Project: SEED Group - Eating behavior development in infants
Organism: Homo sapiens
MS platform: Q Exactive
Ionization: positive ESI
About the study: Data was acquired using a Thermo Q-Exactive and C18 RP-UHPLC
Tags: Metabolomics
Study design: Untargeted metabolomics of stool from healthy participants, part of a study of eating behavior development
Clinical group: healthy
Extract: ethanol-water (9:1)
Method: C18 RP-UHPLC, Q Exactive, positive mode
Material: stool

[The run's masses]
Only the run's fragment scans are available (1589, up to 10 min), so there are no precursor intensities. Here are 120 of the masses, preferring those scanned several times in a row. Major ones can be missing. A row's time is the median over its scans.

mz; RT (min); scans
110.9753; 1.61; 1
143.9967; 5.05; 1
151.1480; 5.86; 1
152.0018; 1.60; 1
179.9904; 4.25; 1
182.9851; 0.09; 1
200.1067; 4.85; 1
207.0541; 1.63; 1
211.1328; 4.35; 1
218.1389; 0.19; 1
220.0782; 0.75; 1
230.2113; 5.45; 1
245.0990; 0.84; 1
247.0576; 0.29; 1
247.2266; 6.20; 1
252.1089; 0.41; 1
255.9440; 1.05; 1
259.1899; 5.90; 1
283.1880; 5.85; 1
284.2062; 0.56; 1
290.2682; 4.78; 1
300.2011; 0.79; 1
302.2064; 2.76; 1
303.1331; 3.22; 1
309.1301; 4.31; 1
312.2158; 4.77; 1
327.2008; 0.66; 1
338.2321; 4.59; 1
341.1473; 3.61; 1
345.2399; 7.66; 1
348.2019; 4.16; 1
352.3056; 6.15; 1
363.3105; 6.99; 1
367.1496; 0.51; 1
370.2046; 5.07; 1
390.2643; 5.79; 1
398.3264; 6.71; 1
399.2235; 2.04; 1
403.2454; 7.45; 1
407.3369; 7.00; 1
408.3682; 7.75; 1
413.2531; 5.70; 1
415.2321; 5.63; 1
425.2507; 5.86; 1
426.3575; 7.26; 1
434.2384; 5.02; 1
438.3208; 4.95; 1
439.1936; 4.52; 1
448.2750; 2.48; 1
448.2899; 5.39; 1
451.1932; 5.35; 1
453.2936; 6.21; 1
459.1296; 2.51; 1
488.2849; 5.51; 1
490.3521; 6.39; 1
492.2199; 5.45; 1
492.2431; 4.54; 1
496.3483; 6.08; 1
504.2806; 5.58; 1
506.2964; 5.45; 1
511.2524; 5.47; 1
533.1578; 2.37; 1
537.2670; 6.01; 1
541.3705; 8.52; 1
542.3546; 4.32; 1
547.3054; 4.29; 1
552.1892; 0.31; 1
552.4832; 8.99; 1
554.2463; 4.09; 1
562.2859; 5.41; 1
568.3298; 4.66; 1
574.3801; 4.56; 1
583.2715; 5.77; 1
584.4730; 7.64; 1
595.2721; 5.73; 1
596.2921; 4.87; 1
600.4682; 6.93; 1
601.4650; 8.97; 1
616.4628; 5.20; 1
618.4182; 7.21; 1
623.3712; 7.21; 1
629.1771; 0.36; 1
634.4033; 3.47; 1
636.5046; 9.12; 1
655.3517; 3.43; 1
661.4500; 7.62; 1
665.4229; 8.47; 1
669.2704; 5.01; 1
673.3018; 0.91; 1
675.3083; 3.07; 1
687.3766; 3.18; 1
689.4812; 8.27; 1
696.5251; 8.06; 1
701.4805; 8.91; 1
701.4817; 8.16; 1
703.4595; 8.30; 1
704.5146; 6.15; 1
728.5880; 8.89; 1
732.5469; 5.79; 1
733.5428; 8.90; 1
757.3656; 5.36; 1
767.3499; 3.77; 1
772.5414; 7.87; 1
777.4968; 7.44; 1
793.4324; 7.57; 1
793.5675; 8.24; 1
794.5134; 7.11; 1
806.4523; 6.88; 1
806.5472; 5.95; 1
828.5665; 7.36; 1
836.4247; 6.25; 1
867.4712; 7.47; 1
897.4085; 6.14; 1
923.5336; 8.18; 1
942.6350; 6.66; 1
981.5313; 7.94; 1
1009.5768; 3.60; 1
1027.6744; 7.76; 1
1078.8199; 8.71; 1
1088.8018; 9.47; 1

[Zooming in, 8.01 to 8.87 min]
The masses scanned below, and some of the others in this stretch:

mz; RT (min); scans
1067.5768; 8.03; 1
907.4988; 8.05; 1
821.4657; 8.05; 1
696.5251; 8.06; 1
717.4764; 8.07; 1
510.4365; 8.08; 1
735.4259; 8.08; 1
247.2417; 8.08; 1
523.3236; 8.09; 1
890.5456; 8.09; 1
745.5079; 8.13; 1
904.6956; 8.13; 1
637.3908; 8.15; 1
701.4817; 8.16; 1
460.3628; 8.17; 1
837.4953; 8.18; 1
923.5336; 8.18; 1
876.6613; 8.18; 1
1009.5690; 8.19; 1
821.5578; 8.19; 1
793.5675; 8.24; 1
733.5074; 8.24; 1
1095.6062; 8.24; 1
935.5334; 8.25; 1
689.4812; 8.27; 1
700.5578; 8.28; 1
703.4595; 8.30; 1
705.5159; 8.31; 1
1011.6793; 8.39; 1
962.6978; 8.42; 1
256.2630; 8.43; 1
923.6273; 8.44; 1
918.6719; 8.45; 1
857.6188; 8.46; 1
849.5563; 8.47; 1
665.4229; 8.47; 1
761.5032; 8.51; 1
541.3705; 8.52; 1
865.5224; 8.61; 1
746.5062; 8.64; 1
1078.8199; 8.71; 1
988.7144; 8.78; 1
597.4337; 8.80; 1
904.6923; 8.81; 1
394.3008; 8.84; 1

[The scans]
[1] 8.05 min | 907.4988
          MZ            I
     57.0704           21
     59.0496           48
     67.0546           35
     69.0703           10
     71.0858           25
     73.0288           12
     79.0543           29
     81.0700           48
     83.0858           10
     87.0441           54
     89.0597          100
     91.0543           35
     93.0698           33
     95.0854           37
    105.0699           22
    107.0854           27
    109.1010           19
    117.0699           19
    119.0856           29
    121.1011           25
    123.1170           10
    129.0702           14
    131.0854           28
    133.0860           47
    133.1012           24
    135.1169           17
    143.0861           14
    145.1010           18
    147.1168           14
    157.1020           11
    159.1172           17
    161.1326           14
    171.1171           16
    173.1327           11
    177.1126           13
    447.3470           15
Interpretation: Small ions: 173.1327 C13H17+, 171.1171 C13H15+, 161.1326 C12H17+, 159.1172 C12H15+, 157.1020 C12H13+, 147.1168 C11H15+, 145.1010 C11H13+, 143.0861 C11H11+, 135.1169 C10H15+, 131.0854 C10H11+, 129.0702 C10H9+, 123.1170 C9H15+, 119.0856 C9H11+, 117.0699 C9H9+, 109.1010 C8H13+, 107.0854 C8H11+, 105.0699 C8H9+, 95.0854 C7H11+, 93.0698 C7H9+, 91.0543 C7H7+, 89.0597 C4H9O2+, 87.0441 C4H7O2+, 83.0858 C6H11+, 81.0700 C6H9+, 79.0543 C6H7+, 73.0288 C3H5O2+, 71.0858 C5H11+, 69.0703 C5H9+, 67.0546 C5H7+, 59.0496 C3H7O+, 57.0704 C4H9+. Possible markers: 91.0543 (benzyl or tropylium), 89.0597 (polyethylene glycol unit).

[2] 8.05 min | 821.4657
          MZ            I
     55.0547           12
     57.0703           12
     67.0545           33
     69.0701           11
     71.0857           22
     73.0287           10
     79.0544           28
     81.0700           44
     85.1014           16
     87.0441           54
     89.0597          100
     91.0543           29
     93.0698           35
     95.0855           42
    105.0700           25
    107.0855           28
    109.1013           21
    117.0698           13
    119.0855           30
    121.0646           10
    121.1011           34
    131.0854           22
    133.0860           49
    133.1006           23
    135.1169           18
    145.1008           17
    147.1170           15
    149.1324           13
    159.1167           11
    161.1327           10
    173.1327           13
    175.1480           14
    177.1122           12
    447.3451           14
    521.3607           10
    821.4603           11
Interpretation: Likely formula C42H70O14 ([M+Na]+, ion C42H70NaO14+). Another ion of the same compound would help confirm this. (p = 0.75).
Fragment ions:
- 821.4603 C42H70NaO14+ (precursor)
- 521.3607 C32H50NaO4+
- 177.1122 C8H17O4+
- 175.1480 C13H19+
- 173.1327 C13H17+
- 161.1327 C12H17+
- 159.1167 C12H15+
- 149.1324 C11H17+
- 147.1170 C11H15+
- 145.1008 C11H13+
- 135.1169 C10H15+
- 131.0854 C10H11+
- 121.0646 C8H9O+
- 119.0855 C9H11+
- 117.0698 C9H9+
- 109.1013 C8H13+
- 107.0855 C8H11+
- 105.0700 C8H9+
- 95.0855 C7H11+
- 93.0698 C7H9+
- 91.0543 C7H7+
- 89.0597 C4H9O2+
- 87.0441 C4H7O2+
- 85.1014 C6H13+
- 81.0700 C6H9+
- 79.0544 C6H7+
- 73.0287 C3H5O2+
- 71.0857 C5H11+
- 69.0701 C5H9+
- 67.0545 C5H7+
- 57.0703 C4H9+
- 55.0547 C4H7+

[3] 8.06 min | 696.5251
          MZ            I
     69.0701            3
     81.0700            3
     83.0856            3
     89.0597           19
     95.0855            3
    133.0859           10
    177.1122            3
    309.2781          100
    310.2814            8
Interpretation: [M+NH4]+ of C36H70O11; a weak lead is CCCCCCCCC=CCCCCCCCC(=O)OCCOCCOCCOCCOCCOCCOCCOCCOCCO or something close to it. (p = 0.65). Class: Fatty Acyls.
Fragment ions:
- 309.2781 C20H37O2+
- 89.0597 C4H9O2+

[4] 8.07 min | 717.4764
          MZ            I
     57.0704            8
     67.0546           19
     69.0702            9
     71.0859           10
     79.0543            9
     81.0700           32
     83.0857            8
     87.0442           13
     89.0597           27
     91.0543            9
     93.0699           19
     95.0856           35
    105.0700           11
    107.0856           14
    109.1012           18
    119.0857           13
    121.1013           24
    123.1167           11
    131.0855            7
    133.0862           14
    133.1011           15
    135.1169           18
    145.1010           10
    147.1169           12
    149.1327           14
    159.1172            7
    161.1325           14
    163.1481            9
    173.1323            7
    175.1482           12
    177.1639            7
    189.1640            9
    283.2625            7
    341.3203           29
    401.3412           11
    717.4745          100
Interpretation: [M+Na]+ of C36H70O12; a weak lead is CCCCCCCCCCCC(=O)OCCOCCOCCOCCOCCOCCOCCOCCOCCOC(=O)CCCCC or something close to it. Another ion of the same compound would help confirm this. (p = 0.56).
Fragment ions:
- 717.4745 C36H70NaO12+ (precursor)
- 341.3203 C25H41+
- 283.2625 C18H35O2+
- 189.1640 C14H21+
- 177.1639 C13H21+
- 175.1482 C13H19+
- 173.1323 C13H17+
- 163.1481 C12H19+
- 161.1325 C12H17+
- 159.1172 C12H15+
- 149.1327 C11H17+
- 147.1169 C11H15+
- 145.1010 C11H13+
- 135.1169 C10H15+
- 131.0855 C10H11+
- 123.1167 C9H15+
- 119.0857 C9H11+
- 109.1012 C8H13+
- 107.0856 C8H11+
- 105.0700 C8H9+
- 95.0856 C7H11+
- 93.0699 C7H9+
- 91.0543 C7H7+
- 89.0597 C4H9O2+
- 87.0442 C4H7O2+
- 83.0857 C6H11+
- 81.0700 C6H9+
- 79.0543 C6H7+
- 71.0859 C5H11+
- 69.0702 C5H9+
- 67.0546 C5H7+
- 57.0704 C4H9+

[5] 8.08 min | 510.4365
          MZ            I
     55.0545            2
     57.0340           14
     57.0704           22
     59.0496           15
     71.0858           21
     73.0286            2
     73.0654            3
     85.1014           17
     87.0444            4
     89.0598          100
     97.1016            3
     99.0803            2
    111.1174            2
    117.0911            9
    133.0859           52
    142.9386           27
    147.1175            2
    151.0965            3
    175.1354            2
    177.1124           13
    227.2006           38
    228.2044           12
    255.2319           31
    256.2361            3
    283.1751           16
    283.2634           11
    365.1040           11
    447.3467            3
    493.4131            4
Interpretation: Likely formula C27H56O7 ([M+NH4]+, ion C27H60NO7+). (p = 0.90). Class: Organooxygen compounds. This scan alone may not settle the call.
Ranked candidates for C27H56O7 [M+NH4]+:
- CCCCCCCCCCCCCCCOCCOCCOCCOCCOCCOCCO: 0.41
- something else: 0.59
Fragment ions:
- 283.1751 C12H27O7+
- 255.2319 C16H31O2+
- 227.2006 C14H27O2+
- 117.0911 C6H13O2+
- 85.1014 C6H13+
- 71.0858 C5H11+
- 59.0496 C3H7O+
- 57.0704 C4H9+
- 57.0340 C3H5O+

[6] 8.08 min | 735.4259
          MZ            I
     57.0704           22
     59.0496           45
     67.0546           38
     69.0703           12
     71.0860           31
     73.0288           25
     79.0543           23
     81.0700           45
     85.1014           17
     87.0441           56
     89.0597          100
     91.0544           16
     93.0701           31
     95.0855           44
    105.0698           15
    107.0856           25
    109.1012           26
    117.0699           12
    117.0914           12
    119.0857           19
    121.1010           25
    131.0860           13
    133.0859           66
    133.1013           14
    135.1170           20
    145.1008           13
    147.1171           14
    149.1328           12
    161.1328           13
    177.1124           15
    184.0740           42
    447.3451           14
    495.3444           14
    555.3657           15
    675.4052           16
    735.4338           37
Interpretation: Losses from the precursor: C2H4O2 to 675.4052, C6H12O6 to 555.3657. Small ions: 161.1328 C12H17+, 149.1328 C11H17+, 147.1171 C11H15+, 145.1008 C11H13+, 135.1170 C10H15+, 131.0860 C10H11+, 119.0857 C9H11+, 117.0914 C6H13O2+, 117.0699 C9H9+, 109.1012 C8H13+, 107.0856 C8H11+, 105.0698 C8H9+, 95.0855 C7H11+, 93.0701 C7H9+, 91.0544 C7H7+, 89.0597 C4H9O2+, 87.0441 C4H7O2+, 85.1014 C6H13+, 81.0700 C6H9+, 79.0543 C6H7+, 73.0288 C3H5O2+, 71.0860 C5H11+, 69.0703 C5H9+, 67.0546 C5H7+, 59.0496 C3H7O+, 57.0704 C4H9+. Possible markers: 91.0544 (benzyl or tropylium), 89.0597 (polyethylene glycol unit). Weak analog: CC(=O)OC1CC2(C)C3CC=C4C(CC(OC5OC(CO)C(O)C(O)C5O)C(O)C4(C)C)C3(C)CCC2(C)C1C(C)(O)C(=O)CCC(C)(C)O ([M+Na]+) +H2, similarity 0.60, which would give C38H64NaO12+.

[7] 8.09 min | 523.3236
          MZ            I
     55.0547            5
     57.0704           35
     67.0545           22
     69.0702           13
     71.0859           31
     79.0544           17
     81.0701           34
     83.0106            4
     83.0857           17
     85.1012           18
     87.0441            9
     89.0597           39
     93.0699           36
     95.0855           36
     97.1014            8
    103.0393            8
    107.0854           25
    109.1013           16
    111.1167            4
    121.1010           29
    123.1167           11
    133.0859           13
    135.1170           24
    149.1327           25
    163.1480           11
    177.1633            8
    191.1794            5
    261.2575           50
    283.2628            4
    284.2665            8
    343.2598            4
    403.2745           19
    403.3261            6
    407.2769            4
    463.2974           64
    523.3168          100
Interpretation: Small ions: 163.1480 C12H19+, 149.1327 C11H17+, 135.1170 C10H15+, 123.1167 C9H15+, 111.1167 C8H15+, 109.1013 C8H13+, 107.0854 C8H11+, 103.0393 C4H7O3+, 97.1014 C7H13+, 95.0855 C7H11+, 93.0699 C7H9+, 89.0597 C4H9O2+, 87.0441 C4H7O2+, 85.1012 C6H13+, 83.0857 C6H11+, 81.0701 C6H9+, 79.0544 C6H7+, 71.0859 C5H11+, 69.0702 C5H9+, 67.0545 C5H7+, 57.0704 C4H9+, 55.0547 C4H7+. Possible markers: 89.0597 (polyethylene glycol unit).

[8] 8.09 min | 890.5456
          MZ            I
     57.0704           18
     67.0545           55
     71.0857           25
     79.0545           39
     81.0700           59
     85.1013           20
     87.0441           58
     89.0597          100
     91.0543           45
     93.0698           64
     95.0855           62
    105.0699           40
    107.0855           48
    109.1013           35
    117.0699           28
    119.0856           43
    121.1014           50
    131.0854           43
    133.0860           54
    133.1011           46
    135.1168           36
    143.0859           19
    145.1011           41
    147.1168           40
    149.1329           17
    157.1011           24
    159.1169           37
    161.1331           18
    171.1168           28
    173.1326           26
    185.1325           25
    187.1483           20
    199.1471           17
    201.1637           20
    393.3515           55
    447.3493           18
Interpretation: Small ions: 173.1326 C13H17+, 171.1168 C13H15+, 161.1331 C12H17+, 159.1169 C12H15+, 157.1011 C12H13+, 149.1329 C11H17+, 147.1168 C11H15+, 145.1011 C11H13+, 143.0859 C11H11+, 135.1168 C10H15+, 131.0854 C10H11+, 119.0856 C9H11+, 117.0699 C9H9+, 109.1013 C8H13+, 107.0855 C8H11+, 105.0699 C8H9+, 95.0855 C7H11+, 93.0698 C7H9+, 91.0543 C7H7+, 89.0597 C4H9O2+, 87.0441 C4H7O2+, 85.1013 C6H13+, 81.0700 C6H9+, 79.0545 C6H7+, 71.0857 C5H11+, 67.0545 C5H7+, 57.0704 C4H9+. Possible markers: 91.0543 (benzyl or tropylium), 89.0597 (polyethylene glycol unit).

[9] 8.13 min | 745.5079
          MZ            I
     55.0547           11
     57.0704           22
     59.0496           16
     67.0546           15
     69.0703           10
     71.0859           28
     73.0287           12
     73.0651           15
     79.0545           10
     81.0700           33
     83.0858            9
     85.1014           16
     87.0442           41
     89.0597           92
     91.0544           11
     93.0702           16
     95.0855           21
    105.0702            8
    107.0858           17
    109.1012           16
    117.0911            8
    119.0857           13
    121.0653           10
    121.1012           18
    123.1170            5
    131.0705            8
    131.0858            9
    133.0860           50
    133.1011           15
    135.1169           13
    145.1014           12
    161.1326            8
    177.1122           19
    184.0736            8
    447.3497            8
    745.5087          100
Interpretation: Ion formula probably C38H74NaO12+. Another ion of the same compound would help confirm this. (p = 0.69).
Fragment ions:
- 745.5087 C38H74NaO12+ (precursor)
- 177.1122 C8H17O4+
- 161.1326 C12H17+
- 145.1014 C11H13+
- 135.1169 C10H15+
- 131.0858 C10H11+
- 131.0705 C6H11O3+
- 123.1170 C9H15+
- 121.0653 C8H9O+
- 119.0857 C9H11+
- 117.0911 C6H13O2+
- 109.1012 C8H13+
- 107.0858 C8H11+
- 105.0702 C8H9+
- 95.0855 C7H11+
- 93.0702 C7H9+
- 91.0544 C7H7+
- 89.0597 C4H9O2+
- 87.0442 C4H7O2+
- 85.1014 C6H13+
- 83.0858 C6H11+
- 81.0700 C6H9+
- 79.0545 C6H7+
- 73.0651 C4H9O+
- 73.0287 C3H5O2+
- 71.0859 C5H11+
- 69.0703 C5H9+
- 67.0546 C5H7+
- 59.0496 C3H7O+
- 57.0704 C4H9+
- 55.0547 C4H7+

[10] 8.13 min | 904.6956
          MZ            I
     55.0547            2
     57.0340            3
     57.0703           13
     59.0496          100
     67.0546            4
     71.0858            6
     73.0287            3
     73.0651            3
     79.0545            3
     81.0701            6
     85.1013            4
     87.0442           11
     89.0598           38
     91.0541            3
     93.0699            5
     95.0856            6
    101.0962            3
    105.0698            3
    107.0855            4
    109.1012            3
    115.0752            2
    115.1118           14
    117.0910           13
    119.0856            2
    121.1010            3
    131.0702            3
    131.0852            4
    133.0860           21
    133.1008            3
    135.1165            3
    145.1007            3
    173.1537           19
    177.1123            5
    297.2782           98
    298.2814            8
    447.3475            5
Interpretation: Small ions: 173.1537 C10H21O2+, 117.0910 C6H13O2+, 115.1118 C7H15O+, 95.0856 C7H11+, 93.0699 C7H9+, 89.0598 C4H9O2+, 87.0442 C4H7O2+, 81.0701 C6H9+, 71.0858 C5H11+, 59.0496 C3H7O+, 57.0703 C4H9+. Possible markers: 89.0598 (polyethylene glycol unit).

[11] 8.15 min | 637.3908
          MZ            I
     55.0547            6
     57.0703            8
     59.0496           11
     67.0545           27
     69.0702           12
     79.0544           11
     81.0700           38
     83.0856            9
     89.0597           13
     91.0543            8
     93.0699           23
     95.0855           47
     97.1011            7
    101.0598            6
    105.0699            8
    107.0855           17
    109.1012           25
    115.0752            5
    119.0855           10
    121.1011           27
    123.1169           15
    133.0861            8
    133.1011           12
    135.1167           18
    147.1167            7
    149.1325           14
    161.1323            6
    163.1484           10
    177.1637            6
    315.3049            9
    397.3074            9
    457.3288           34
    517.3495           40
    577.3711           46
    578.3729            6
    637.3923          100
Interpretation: Ion formula probably C33H58NaO10+. (p = 0.52).
Fragment ions:
- 637.3923 C33H58NaO10+ (precursor)
- 577.3711 C31H54NaO8+
- 517.3495 C29H50NaO6+
- 457.3288 C27H46NaO4+
- 397.3074 C25H42NaO2+
- 315.3049 C23H39+
- 177.1637 C13H21+
- 163.1484 C12H19+
- 161.1323 C12H17+
- 149.1325 C11H17+
- 147.1167 C11H15+
- 135.1167 C10H15+
- 123.1169 C9H15+
- 119.0855 C9H11+
- 115.0752 C6H11O2+
- 109.1012 C8H13+
- 107.0855 C8H11+
- 105.0699 C8H9+
- 101.0598 C5H9O2+
- 97.1011 C7H13+
- 95.0855 C7H11+
- 93.0699 C7H9+
- 91.0543 C7H7+
- 89.0597 C4H9O2+
- 83.0856 C6H11+
- 81.0700 C6H9+
- 79.0544 C6H7+
- 69.0702 C5H9+
- 67.0545 C5H7+
- 59.0496 C3H7O+
- 57.0703 C4H9+
- 55.0547 C4H7+

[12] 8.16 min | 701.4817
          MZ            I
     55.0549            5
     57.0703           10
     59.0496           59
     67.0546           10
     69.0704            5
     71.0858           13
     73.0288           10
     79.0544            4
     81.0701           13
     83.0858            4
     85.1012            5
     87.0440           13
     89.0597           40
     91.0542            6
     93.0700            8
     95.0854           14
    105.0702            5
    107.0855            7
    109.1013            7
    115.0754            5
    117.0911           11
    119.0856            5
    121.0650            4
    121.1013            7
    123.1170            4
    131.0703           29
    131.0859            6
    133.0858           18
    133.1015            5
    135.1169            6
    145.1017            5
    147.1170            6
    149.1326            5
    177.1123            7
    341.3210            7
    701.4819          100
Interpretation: [M+Na]+ of C36H70O11; a weak lead is CCCCCCCCC=CCCCCCCCC(=O)OCCOCCOCCOCCOCCOCCOCCOCCOCCO or something close to it. Another ion of the same compound would help confirm this. (p = 0.51).
Fragment ions:
- 701.4819 C36H70NaO11+ (precursor)
- 341.3210 C25H41+
- 177.1123 C8H17O4+
- 149.1326 C11H17+
- 147.1170 C11H15+
- 145.1017 C11H13+
- 135.1169 C10H15+
- 131.0859 C10H11+
- 131.0703 C6H11O3+
- 123.1170 C9H15+
- 121.0650 C8H9O+
- 119.0856 C9H11+
- 117.0911 C6H13O2+
- 115.0754 C6H11O2+
- 109.1013 C8H13+
- 107.0855 C8H11+
- 105.0702 C8H9+
- 95.0854 C7H11+
- 93.0700 C7H9+
- 91.0542 C7H7+
- 89.0597 C4H9O2+
- 87.0440 C4H7O2+
- 85.1012 C6H13+
- 83.0858 C6H11+
- 81.0701 C6H9+
- 79.0544 C6H7+
- 73.0288 C3H5O2+
- 71.0858 C5H11+
- 69.0704 C5H9+
- 67.0546 C5H7+
- 59.0496 C3H7O+
- 57.0703 C4H9+
- 55.0549 C4H7+

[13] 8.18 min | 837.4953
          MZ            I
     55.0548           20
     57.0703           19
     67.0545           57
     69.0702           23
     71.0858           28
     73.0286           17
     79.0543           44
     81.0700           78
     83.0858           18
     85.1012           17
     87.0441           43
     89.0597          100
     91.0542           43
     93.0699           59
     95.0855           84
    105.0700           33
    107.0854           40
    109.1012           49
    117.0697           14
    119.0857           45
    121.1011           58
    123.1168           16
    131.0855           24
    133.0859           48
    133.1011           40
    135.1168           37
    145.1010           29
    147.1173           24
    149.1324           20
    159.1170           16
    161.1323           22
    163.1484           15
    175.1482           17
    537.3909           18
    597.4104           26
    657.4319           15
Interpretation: Losses from the precursor: C6H12O6 to 657.4319. Small ions: 163.1484 C12H19+, 161.1323 C12H17+, 159.1170 C12H15+, 149.1324 C11H17+, 147.1173 C11H15+, 145.1010 C11H13+, 135.1168 C10H15+, 131.0855 C10H11+, 123.1168 C9H15+, 119.0857 C9H11+, 117.0697 C9H9+, 109.1012 C8H13+, 107.0854 C8H11+, 105.0700 C8H9+, 95.0855 C7H11+, 93.0699 C7H9+, 91.0542 C7H7+, 89.0597 C4H9O2+, 87.0441 C4H7O2+, 85.1012 C6H13+, 83.0858 C6H11+, 81.0700 C6H9+, 79.0543 C6H7+, 73.0286 C3H5O2+, 71.0858 C5H11+, 69.0702 C5H9+, 67.0545 C5H7+, 57.0703 C4H9+, 55.0548 C4H7+. Possible markers: 91.0542 (benzyl or tropylium), 89.0597 (polyethylene glycol unit).

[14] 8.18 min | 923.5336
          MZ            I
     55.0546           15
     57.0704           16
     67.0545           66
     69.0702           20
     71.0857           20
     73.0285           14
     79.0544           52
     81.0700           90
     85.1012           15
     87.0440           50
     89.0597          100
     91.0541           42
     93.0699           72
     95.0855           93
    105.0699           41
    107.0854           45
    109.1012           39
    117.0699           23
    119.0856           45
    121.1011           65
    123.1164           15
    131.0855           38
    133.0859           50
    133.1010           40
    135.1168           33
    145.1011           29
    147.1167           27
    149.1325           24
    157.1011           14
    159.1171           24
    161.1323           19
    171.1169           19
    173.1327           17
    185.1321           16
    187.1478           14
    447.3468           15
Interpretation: Small ions: 173.1327 C13H17+, 171.1169 C13H15+, 161.1323 C12H17+, 159.1171 C12H15+, 157.1011 C12H13+, 149.1325 C11H17+, 147.1167 C11H15+, 145.1011 C11H13+, 135.1168 C10H15+, 131.0855 C10H11+, 123.1164 C9H15+, 119.0856 C9H11+, 117.0699 C9H9+, 109.1012 C8H13+, 107.0854 C8H11+, 105.0699 C8H9+, 95.0855 C7H11+, 93.0699 C7H9+, 91.0541 C7H7+, 89.0597 C4H9O2+, 87.0440 C4H7O2+, 85.1012 C6H13+, 81.0700 C6H9+, 79.0544 C6H7+, 73.0285 C3H5O2+, 71.0857 C5H11+, 69.0702 C5H9+, 67.0545 C5H7+, 57.0704 C4H9+, 55.0546 C4H7+. Possible markers: 91.0541 (benzyl or tropylium), 89.0597 (polyethylene glycol unit).

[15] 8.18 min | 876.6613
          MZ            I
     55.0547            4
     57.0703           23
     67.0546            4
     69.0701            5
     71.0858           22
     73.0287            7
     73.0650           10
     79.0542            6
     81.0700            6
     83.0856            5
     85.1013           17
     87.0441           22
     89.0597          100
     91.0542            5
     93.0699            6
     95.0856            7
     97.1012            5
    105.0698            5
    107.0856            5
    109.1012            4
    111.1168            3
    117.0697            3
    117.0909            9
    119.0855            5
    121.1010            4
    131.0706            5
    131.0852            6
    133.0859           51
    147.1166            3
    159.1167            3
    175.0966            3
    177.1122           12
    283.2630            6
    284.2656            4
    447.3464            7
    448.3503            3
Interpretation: [M+NH4]+ of C44H90O15; a weak lead is CCCCCCCCCCCCCCCCOCCOCCOCCOCCOCCOCCOCCOCCOCCOCCOCCOCCOCCOCCO or something close to it. (p = 0.57). Class: Organooxygen compounds.
Fragment ions:
- 447.3464 C28H47O4+
- 283.2630 C18H35O2+
- 177.1122 C8H17O4+
- 131.0852 C10H11+
- 131.0706 C6H11O3+
- 119.0855 C9H11+
- 117.0909 C6H13O2+
- 107.0856 C8H11+
- 105.0698 C8H9+
- 97.1012 C7H13+
- 95.0856 C7H11+
- 93.0699 C7H9+
- 91.0542 C7H7+
- 89.0597 C4H9O2+
- 87.0441 C4H7O2+
- 85.1013 C6H13+
- 83.0856 C6H11+
- 81.0700 C6H9+
- 79.0542 C6H7+
- 73.0650 C4H9O+
- 73.0287 C3H5O2+
- 71.0858 C5H11+
- 69.0701 C5H9+
- 67.0546 C5H7+
- 57.0703 C4H9+

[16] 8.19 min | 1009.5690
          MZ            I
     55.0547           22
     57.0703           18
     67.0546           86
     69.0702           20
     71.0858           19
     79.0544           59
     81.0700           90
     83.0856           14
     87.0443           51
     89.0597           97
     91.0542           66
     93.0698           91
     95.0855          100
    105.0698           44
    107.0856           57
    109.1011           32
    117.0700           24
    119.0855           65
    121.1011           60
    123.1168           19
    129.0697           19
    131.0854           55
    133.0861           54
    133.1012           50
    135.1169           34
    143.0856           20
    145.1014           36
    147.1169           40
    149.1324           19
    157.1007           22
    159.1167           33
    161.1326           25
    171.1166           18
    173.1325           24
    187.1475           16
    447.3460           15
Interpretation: Small ions: 173.1325 C13H17+, 171.1166 C13H15+, 161.1326 C12H17+, 159.1167 C12H15+, 157.1007 C12H13+, 149.1324 C11H17+, 147.1169 C11H15+, 145.1014 C11H13+, 143.0856 C11H11+, 135.1169 C10H15+, 131.0854 C10H11+, 129.0697 C10H9+, 123.1168 C9H15+, 119.0855 C9H11+, 117.0700 C9H9+, 109.1011 C8H13+, 107.0856 C8H11+, 105.0698 C8H9+, 95.0855 C7H11+, 93.0698 C7H9+, 91.0542 C7H7+, 89.0597 C4H9O2+, 87.0443 C4H7O2+, 83.0856 C6H11+, 81.0700 C6H9+, 79.0544 C6H7+, 71.0858 C5H11+, 69.0702 C5H9+, 67.0546 C5H7+, 57.0703 C4H9+, 55.0547 C4H7+. Possible markers: 91.0542 (benzyl or tropylium), 89.0597 (polyethylene glycol unit).

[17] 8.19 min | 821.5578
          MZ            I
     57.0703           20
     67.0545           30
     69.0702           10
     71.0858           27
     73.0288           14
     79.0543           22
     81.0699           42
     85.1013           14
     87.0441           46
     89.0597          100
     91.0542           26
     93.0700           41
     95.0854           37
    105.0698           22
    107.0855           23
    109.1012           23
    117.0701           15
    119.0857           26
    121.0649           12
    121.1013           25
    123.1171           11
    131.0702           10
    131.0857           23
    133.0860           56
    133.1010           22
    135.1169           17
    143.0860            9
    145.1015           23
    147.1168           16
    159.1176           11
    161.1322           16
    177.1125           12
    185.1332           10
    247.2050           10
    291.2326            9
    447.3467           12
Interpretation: Likely formula C41H82O14 ([M+Na]+, ion C41H82NaO14+). Another ion of the same compound would help confirm this. (p = 0.77).
Fragment ions:
- 291.2326 C19H31O2+
- 247.2050 C17H27O+
- 185.1332 C14H17+
- 177.1125 C8H17O4+
- 161.1322 C12H17+
- 159.1176 C12H15+
- 147.1168 C11H15+
- 145.1015 C11H13+
- 143.0860 C11H11+
- 135.1169 C10H15+
- 131.0857 C10H11+
- 131.0702 C6H11O3+
- 123.1171 C9H15+
- 121.0649 C8H9O+
- 119.0857 C9H11+
- 117.0701 C9H9+
- 109.1012 C8H13+
- 107.0855 C8H11+
- 105.0698 C8H9+
- 95.0854 C7H11+
- 93.0700 C7H9+
- 91.0542 C7H7+
- 89.0597 C4H9O2+
- 87.0441 C4H7O2+
- 85.1013 C6H13+
- 81.0699 C6H9+
- 79.0543 C6H7+
- 73.0288 C3H5O2+
- 71.0858 C5H11+
- 69.0702 C5H9+
- 67.0545 C5H7+
- 57.0703 C4H9+

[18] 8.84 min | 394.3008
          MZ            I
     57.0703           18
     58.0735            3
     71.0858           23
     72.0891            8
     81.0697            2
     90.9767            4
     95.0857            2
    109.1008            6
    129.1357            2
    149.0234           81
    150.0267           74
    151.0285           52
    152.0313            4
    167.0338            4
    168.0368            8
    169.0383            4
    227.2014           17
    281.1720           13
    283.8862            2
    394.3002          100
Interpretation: The ion is C22H42NaO4+. The selected precursor is its M+1 isotope peak.

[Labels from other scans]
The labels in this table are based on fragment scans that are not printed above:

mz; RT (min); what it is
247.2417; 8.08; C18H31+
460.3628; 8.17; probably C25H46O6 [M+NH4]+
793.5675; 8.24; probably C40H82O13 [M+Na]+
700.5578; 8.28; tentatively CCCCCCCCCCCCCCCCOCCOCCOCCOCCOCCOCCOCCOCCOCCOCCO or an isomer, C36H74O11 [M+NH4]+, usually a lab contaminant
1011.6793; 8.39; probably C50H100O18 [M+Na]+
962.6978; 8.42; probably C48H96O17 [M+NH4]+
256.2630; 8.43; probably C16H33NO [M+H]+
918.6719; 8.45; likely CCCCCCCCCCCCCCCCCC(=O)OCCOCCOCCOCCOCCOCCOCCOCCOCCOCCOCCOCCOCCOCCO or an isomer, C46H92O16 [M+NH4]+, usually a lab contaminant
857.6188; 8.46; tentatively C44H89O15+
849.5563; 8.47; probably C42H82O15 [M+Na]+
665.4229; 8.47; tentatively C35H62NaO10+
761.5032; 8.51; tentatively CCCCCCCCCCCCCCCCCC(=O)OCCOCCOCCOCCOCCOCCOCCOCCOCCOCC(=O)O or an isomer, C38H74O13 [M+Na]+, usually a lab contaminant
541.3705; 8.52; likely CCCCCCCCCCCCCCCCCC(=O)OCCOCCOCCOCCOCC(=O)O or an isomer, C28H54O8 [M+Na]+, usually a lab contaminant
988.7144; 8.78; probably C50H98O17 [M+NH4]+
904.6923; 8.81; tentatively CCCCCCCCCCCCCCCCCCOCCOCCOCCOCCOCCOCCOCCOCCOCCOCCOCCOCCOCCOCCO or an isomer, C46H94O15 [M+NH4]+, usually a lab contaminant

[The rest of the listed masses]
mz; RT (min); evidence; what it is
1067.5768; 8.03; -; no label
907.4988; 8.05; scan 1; no label
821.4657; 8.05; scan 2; probably C42H70O14 [M+Na]+
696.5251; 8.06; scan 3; tentatively CCCCCCCCC=CCCCCCCCC(=O)OCCOCCOCCOCCOCCOCCOCCOCCOCCO or an isomer, C36H70O11 [M+NH4]+, usually a lab contaminant
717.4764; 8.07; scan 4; tentatively CCCCCCCCCCCC(=O)OCCOCCOCCOCCOCCOCCOCCOCCOCCOC(=O)CCCCC or an isomer, C36H70O12 [M+Na]+, usually a lab contaminant
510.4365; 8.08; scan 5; probably C27H56O7 [M+NH4]+
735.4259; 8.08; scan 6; no label
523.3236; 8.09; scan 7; no label
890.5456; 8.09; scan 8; no label
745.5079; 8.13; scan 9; tentatively C38H74NaO12+
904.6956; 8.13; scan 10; no label
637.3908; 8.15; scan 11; tentatively C33H58NaO10+
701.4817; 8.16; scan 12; tentatively CCCCCCCCC=CCCCCCCCC(=O)OCCOCCOCCOCCOCCOCCOCCOCCOCCO or an isomer, C36H70O11 [M+Na]+, usually a lab contaminant
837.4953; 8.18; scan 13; no label
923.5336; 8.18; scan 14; no label
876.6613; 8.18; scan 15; tentatively CCCCCCCCCCCCCCCCOCCOCCOCCOCCOCCOCCOCCOCCOCCOCCOCCOCCOCCOCCO or an isomer, C44H90O15 [M+NH4]+, usually a lab contaminant
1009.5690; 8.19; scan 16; no label
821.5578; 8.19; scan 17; probably C41H82O14 [M+Na]+
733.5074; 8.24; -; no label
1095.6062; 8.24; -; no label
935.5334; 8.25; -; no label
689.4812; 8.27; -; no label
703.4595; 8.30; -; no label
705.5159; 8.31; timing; probably [M+Na]+ of the molecule that gives 700.5578 (C36H74O11), usually a lab contaminant
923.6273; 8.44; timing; probably [M+Na]+ of the molecule that gives 918.6719 (C46H92O16), usually a lab contaminant
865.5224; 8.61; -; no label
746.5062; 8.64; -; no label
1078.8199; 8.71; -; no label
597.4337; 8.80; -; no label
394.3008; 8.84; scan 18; perhaps an isotope peak of C22H42NaO4+

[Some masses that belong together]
- At 8.28 min, 2 masses probably come from one molecule, tentatively CCCCCCCCCCCCCCCCOCCOCCOCCOCCOCCOCCOCCOCCOCCOCCO or an isomer (C36H74O11), usually a lab contaminant: 700.5578 [M+NH4]+ and 705.5159 [M+Na]+.
- At 8.45 min, 2 masses probably come from one molecule, likely CCCCCCCCCCCCCCCCCC(=O)OCCOCCOCCOCCOCCOCCOCCOCCOCCOCCOCCOCCOCCOCCO or an isomer (C46H92O16), usually a lab contaminant: 918.6719 [M+NH4]+ and 923.6273 [M+Na]+.